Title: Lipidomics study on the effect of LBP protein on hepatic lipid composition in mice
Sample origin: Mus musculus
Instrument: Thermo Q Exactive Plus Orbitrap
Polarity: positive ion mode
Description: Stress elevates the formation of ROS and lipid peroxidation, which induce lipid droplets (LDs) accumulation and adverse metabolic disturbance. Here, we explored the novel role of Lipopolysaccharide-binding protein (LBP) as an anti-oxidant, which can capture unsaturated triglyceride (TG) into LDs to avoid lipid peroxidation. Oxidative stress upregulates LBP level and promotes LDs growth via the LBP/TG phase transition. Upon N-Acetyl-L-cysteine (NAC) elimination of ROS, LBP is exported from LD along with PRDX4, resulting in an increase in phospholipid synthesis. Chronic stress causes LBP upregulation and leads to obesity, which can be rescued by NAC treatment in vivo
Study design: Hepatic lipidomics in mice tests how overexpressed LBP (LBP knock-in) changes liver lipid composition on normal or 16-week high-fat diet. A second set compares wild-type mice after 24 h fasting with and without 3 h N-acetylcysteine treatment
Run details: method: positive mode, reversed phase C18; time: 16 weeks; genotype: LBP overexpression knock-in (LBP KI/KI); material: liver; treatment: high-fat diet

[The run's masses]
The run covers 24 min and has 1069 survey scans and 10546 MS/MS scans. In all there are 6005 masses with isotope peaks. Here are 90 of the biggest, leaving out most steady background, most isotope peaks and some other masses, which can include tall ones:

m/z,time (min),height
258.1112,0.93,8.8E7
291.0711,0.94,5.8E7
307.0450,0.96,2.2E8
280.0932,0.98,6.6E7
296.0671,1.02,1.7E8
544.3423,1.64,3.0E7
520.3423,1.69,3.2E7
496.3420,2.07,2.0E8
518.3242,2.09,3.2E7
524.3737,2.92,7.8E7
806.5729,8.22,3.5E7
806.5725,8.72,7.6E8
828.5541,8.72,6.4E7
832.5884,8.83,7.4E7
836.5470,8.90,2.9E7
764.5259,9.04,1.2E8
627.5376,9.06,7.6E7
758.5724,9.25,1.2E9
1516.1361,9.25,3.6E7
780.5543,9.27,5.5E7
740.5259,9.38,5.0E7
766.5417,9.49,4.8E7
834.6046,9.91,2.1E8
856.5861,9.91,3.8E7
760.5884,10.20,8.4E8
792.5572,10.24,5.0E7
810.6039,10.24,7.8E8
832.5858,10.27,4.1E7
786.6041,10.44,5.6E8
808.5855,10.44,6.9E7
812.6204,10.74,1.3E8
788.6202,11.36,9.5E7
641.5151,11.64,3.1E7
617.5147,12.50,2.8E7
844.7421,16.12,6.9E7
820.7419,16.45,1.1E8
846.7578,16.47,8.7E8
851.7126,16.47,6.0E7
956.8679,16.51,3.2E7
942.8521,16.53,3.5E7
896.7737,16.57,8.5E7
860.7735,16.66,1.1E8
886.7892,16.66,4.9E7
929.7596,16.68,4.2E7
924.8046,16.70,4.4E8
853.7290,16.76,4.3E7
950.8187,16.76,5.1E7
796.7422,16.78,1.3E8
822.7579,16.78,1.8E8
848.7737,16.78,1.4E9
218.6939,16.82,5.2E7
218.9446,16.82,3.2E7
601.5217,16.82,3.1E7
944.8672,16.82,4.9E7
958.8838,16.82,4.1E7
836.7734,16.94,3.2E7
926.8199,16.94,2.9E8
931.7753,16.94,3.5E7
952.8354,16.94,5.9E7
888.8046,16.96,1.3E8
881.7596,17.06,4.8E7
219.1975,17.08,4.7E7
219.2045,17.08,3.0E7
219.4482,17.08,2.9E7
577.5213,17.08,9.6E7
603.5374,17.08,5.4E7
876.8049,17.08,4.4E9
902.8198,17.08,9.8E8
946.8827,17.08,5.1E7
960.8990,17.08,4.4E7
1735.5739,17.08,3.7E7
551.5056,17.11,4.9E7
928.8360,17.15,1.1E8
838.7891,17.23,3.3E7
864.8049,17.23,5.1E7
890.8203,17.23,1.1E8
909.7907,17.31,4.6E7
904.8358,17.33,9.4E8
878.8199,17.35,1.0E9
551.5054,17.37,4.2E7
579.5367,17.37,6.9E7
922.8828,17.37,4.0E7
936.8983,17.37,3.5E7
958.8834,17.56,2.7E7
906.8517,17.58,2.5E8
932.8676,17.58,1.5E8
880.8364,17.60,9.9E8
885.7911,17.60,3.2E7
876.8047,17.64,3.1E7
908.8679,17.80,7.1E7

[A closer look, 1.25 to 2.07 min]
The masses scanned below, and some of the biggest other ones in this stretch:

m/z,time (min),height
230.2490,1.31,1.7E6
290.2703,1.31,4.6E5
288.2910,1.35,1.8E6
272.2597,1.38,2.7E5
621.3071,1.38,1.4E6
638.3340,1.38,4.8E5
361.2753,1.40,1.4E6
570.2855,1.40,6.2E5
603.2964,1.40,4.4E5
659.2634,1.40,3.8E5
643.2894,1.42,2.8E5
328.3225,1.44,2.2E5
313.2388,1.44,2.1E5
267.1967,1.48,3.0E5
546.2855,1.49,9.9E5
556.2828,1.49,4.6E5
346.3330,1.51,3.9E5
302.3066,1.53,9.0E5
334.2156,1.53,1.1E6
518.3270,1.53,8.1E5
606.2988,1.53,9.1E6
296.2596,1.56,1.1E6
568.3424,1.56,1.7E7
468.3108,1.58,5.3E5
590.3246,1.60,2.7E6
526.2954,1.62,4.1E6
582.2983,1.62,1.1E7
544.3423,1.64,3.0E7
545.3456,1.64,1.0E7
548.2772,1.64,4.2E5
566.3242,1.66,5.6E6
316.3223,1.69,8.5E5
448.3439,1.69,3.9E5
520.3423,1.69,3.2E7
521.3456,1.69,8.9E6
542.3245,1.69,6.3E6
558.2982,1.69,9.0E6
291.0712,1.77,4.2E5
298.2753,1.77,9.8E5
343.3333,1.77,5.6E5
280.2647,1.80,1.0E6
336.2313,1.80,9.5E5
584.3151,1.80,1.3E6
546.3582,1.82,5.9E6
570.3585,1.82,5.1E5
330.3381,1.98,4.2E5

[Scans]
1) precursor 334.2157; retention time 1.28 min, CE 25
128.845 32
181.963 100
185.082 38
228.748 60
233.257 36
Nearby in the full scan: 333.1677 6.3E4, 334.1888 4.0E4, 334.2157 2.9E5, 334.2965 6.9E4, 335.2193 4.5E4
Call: Composition C18H33KNO2+; not identified further. Another ion of the same compound would help confirm this.

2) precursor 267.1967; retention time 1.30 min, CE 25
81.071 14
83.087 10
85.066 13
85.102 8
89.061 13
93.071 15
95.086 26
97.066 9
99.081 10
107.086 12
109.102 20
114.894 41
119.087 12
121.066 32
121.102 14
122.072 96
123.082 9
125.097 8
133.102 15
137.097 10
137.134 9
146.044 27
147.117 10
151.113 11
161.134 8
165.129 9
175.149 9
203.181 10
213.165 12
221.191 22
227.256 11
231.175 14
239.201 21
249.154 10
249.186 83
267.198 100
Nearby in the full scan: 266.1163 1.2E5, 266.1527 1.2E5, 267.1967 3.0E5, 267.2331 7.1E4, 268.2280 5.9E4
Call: Composition C16H27O3+; not identified further.

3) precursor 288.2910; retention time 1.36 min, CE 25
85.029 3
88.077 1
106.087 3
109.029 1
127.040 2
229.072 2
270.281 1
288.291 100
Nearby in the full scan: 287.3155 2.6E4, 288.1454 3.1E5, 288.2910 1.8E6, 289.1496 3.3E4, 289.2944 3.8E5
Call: Composition C17H38NO2+; not identified further.

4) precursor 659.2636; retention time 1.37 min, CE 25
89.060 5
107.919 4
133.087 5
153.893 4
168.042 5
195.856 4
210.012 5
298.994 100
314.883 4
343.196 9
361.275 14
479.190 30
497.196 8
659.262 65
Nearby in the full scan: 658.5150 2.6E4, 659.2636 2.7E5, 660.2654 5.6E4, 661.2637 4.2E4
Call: A weak lead: LPI 20:4, C29H49O12P, [M+K]+. Another ion of the same compound would help confirm this.
Annotated peaks:
  659.262: C29H49KO12P+ precursor
  497.196: C19H39KO10P+
  361.275: C23H37O3+
  298.994: C6H13KO9P+
  133.087: C6H13O3+
  89.060: C4H9O2+

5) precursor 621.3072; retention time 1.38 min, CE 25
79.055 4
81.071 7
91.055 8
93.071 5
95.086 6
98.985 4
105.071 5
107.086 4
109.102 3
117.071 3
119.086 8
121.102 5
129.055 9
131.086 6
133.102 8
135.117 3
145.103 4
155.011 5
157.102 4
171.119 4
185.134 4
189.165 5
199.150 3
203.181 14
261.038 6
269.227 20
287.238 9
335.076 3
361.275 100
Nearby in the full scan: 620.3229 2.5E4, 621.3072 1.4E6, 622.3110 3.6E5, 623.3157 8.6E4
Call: Elutes with scan 4, and together they fit one molecule, C29H49O12P, as [M+K]+ there and [M+H]+ here. The ion is then C29H50O12P+.

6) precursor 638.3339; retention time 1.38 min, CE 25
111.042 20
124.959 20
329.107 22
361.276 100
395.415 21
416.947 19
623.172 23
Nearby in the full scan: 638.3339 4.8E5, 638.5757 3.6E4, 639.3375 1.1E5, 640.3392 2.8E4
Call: Elutes with scan 4, and the two masses fit one molecule, C29H49O12P, as [M+K]+ there and [M+NH4]+ here. So this ion is probably C29H53NO12P+.
Annotated peaks:
  361.276: C23H37O3+
  329.107: C21H15NO3+•

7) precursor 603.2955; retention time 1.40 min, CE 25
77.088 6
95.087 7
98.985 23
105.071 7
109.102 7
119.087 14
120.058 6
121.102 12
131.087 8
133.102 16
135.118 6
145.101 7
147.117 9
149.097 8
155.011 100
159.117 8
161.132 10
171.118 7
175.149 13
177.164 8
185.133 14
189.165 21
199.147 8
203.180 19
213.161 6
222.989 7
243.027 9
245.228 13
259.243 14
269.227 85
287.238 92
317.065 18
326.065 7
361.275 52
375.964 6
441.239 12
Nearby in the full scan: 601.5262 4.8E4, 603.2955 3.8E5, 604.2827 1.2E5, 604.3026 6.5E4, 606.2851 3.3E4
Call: Tentative composition C29H48O11P+.
Annotated peaks:
  317.065: C9H18O10P+
  245.228: C18H29+
  203.180: C15H23+
  189.165: C14H21+
  185.133: C14H17+
  175.149: C13H19+
  171.118: C13H15+
  155.011: C3H8O5P+
  149.097: C10H13O+
  147.117: C11H15+
  145.101: C11H13+
  135.118: C10H15+
  133.102: C10H13+
  131.087: C10H11+
  121.102: C9H13+
  119.087: C9H11+
  109.102: C8H13+
  105.071: C8H9+
  98.985: H4O4P+
  95.087: C7H11+

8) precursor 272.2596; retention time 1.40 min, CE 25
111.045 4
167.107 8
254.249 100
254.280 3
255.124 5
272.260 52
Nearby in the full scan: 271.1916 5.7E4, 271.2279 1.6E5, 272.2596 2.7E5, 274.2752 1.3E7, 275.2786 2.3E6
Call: Composition C16H34NO2+; not identified further. A better scan would help confirm this.

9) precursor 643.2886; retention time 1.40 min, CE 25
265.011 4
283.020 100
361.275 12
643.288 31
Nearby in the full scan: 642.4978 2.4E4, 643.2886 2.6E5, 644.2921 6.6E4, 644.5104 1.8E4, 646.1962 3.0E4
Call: Comes out with scan 4, and the two masses fit one molecule, C29H49O12P, as [M+K]+ there and [M+Na]+ here. So this ion is probably C29H49NaO12P+.

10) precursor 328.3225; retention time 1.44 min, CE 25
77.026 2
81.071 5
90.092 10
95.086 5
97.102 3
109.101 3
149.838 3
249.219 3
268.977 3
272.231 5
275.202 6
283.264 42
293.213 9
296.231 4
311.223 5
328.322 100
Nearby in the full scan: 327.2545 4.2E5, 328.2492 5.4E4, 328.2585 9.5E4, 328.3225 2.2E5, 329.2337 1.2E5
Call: Composition C20H42NO2+; not identified further. Another ion of the same compound would help confirm this.

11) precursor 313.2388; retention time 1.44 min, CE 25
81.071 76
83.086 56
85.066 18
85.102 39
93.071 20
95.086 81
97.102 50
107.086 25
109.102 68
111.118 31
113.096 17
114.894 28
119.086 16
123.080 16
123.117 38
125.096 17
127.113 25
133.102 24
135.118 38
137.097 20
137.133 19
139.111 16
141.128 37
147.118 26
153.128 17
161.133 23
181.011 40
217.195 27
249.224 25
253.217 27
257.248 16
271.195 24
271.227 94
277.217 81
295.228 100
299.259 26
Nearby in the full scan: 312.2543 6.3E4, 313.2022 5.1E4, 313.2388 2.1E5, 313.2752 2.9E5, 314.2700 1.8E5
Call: Composition C18H33O4+; not identified further. The spectrum may be mixed.
Annotated peaks:
  249.224: C17H29O+
  161.133: C12H17+
  153.128: C10H17O+
  147.118: C11H15+
  141.128: C9H17O+
  137.133: C10H17+
  137.097: C9H13O+
  135.118: C10H15+
  133.102: C10H13+
  127.113: C8H15O+
  125.096: C8H13O+
  123.117: C9H15+
  119.086: C9H11+
  113.096: C7H13O+
  111.118: C8H15+
  109.102: C8H13+
  107.086: C8H11+
  97.102: C7H13+
  95.086: C7H11+
  93.071: C7H9+
  85.102: C6H13+
  85.066: C5H9O+
  83.086: C6H11+
  81.071: C6H9+

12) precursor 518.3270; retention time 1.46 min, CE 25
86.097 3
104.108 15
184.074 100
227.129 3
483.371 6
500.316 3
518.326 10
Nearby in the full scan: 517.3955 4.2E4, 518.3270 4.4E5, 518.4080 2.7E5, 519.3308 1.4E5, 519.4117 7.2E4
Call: Fragments are those of a lysophosphatidylcholine. Mass fits LPC 18:3, C26H48NO7P, as [M+H]+. Double-bond position and branching are not determined.
Annotated peaks:
  518.326: C26H49NO7P+ precursor
  184.074: C5H15NO4P+
  104.108: C5H14NO+

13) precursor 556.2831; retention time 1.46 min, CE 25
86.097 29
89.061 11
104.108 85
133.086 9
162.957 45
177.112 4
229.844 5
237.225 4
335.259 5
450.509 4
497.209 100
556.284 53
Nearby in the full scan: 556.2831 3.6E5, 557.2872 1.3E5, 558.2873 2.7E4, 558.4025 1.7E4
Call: Comes out with scan 12, and the two masses fit one molecule, C26H48NO7P, as [M+H]+ there and [M+K]+ here. Probably LPC 18:3, C26H48NO7P, as [M+K]+. Another ion of the same compound would help confirm this.
Annotated peaks:
  556.284: C26H48KNO7P+ precursor
  497.209: C23H39KO7P+
  162.957: C2H5KO4P+
  104.108: C5H14NO+
  86.097: C5H12N+

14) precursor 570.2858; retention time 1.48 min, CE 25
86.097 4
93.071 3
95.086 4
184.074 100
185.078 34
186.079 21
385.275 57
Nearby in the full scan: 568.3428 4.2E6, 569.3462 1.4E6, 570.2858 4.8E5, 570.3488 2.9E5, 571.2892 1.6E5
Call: Composition C28H45NO9P+; not identified further. A better scan would help confirm this.

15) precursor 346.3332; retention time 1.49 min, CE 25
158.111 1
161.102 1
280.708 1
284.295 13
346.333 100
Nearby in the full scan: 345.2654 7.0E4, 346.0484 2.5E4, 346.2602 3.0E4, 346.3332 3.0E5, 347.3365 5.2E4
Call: Composition C20H44NO3+; not identified further. A better scan would help confirm this.

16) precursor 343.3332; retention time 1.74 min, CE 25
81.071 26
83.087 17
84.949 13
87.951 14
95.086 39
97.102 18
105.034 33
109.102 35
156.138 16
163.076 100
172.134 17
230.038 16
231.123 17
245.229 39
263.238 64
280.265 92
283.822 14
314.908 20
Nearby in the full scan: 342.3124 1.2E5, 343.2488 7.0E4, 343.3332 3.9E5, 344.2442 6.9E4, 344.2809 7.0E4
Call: Tentative composition C20H43N2O2+. Another ion of the same compound would help confirm this.

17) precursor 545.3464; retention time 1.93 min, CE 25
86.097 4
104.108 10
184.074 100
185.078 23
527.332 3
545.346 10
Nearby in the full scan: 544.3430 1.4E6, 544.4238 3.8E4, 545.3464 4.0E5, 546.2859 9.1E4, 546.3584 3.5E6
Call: Probably LPC 20:4, C28H50NO7P, as [M+H]+. What was isolated is the M+1 isotope of that ion.

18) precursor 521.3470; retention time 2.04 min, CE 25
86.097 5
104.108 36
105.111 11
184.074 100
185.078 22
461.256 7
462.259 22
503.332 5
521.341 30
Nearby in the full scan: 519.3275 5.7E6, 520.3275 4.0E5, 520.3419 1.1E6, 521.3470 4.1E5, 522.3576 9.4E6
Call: Small ions: 104.108 C5H14NO+, 86.097 C5H12N+. Formula: undetermined. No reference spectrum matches.

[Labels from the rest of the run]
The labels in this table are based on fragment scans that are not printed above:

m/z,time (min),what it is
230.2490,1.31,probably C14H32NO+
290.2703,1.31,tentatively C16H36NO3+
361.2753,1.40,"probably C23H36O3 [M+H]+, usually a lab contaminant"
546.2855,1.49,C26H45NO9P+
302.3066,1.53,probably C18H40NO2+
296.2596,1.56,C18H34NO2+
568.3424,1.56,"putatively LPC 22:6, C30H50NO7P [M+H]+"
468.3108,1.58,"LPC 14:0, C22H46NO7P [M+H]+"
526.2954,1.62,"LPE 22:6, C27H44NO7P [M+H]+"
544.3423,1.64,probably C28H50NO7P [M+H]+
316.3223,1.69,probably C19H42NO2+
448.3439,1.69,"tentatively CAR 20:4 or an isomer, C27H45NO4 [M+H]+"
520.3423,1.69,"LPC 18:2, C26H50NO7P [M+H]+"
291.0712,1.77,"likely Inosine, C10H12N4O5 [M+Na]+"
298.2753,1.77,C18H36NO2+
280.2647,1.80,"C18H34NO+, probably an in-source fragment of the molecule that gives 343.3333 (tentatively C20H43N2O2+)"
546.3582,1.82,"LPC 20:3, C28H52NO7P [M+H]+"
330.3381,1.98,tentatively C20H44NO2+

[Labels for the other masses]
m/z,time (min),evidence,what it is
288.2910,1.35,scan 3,probably C17H38NO2+
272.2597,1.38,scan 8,probably C16H34NO2+
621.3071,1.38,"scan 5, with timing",probably [M+H]+ of the molecule that gives 659.2634 (tentatively LPI 20:4)
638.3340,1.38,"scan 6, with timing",probably [M+NH4]+ of the molecule that gives 659.2634 (tentatively LPI 20:4)
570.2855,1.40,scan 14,probably C28H45NO9P+
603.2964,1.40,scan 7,tentatively C29H48O11P+
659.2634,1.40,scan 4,"tentatively LPI 20:4, C29H49O12P [M+K]+"
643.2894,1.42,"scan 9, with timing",probably [M+Na]+ of the molecule that gives 659.2634 (tentatively LPI 20:4)
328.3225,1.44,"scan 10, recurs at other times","probably C20H42NO2+ (perhaps background, or a peak's tail)"
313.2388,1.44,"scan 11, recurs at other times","C18H33O4+ (the spectrum may be mixed) (perhaps background, or a peak's tail)"
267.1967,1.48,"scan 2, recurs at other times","probably C16H27O3+ (perhaps background, or a peak's tail)"
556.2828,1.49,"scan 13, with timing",probably [M+K]+ of the molecule that gives 518.3270 (LPC 18:3)
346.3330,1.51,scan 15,probably C20H44NO3+
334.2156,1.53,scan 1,probably C18H33KNO2+
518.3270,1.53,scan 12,"LPC 18:3, C26H48NO7P [M+H]+"
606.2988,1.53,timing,probably [M+K]+ of the molecule that gives 568.3424 (putatively LPC 22:6)
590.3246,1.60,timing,probably [M+Na]+ of the molecule that gives 568.3424 (putatively LPC 22:6)
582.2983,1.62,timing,probably [M+K]+ of the molecule that gives 544.3423 (C28H50NO7P)
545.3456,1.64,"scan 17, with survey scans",probably an isotope peak of 544.3423
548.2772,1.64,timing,probably [M+Na]+ of the molecule that gives 526.2954 (LPE 22:6)
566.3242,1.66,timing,probably [M+Na]+ of the molecule that gives 544.3423 (C28H50NO7P)
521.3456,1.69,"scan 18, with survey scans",probably an isotope peak of 520.3423
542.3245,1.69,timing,probably [M+Na]+ of the molecule that gives 520.3423 (LPC 18:2)
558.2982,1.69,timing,probably [M+K]+ of the molecule that gives 520.3423 (LPC 18:2)
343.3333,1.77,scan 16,tentatively C20H43N2O2+
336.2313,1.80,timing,probably [M+K]+ of the molecule that gives 298.2753 (C18H35NO2)
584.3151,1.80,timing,probably [M+K]+ of the molecule that gives 546.3582 (LPC 20:3)
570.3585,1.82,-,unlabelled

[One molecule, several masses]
- At 1.40 min, 4 masses probably come from one molecule, tentatively LPI 20:4 (C29H49O12P): 659.2634 [M+K]+, 621.3071 [M+H]+, 643.2894 [M+Na]+ and 638.3340 [M+NH4]+.
- At 1.53 min, 2 masses probably come from one molecule, LPC 18:3 (C26H48NO7P): 518.3270 [M+H]+ and 556.2828 [M+K]+.
- At 1.56 min, 3 masses probably come from one molecule, putatively LPC 22:6 (C30H50NO7P): 568.3424 [M+H]+, 590.3246 [M+Na]+ and 606.2988 [M+K]+.
- At 1.62 min, 2 masses probably come from one molecule, LPE 22:6 (C27H44NO7P): 526.2954 [M+H]+ and 548.2772 [M+Na]+.
- At 1.64 min, 3 masses probably come from one molecule, C28H50NO7P: 544.3423 [M+H]+, 566.3242 [M+Na]+ and 582.2983 [M+K]+.
- At 1.69 min, 3 masses probably come from one molecule, LPC 18:2 (C26H50NO7P): 520.3423 [M+H]+, 542.3245 [M+Na]+ and 558.2982 [M+K]+.
- At 1.77 min, 2 masses probably come from one molecule, C18H35NO2: 298.2753 [M+H]+ and 336.2313 [M+K]+.
- At 1.82 min, 2 masses probably come from one molecule, LPC 20:3 (C28H52NO7P): 546.3582 [M+H]+ and 584.3151 [M+K]+.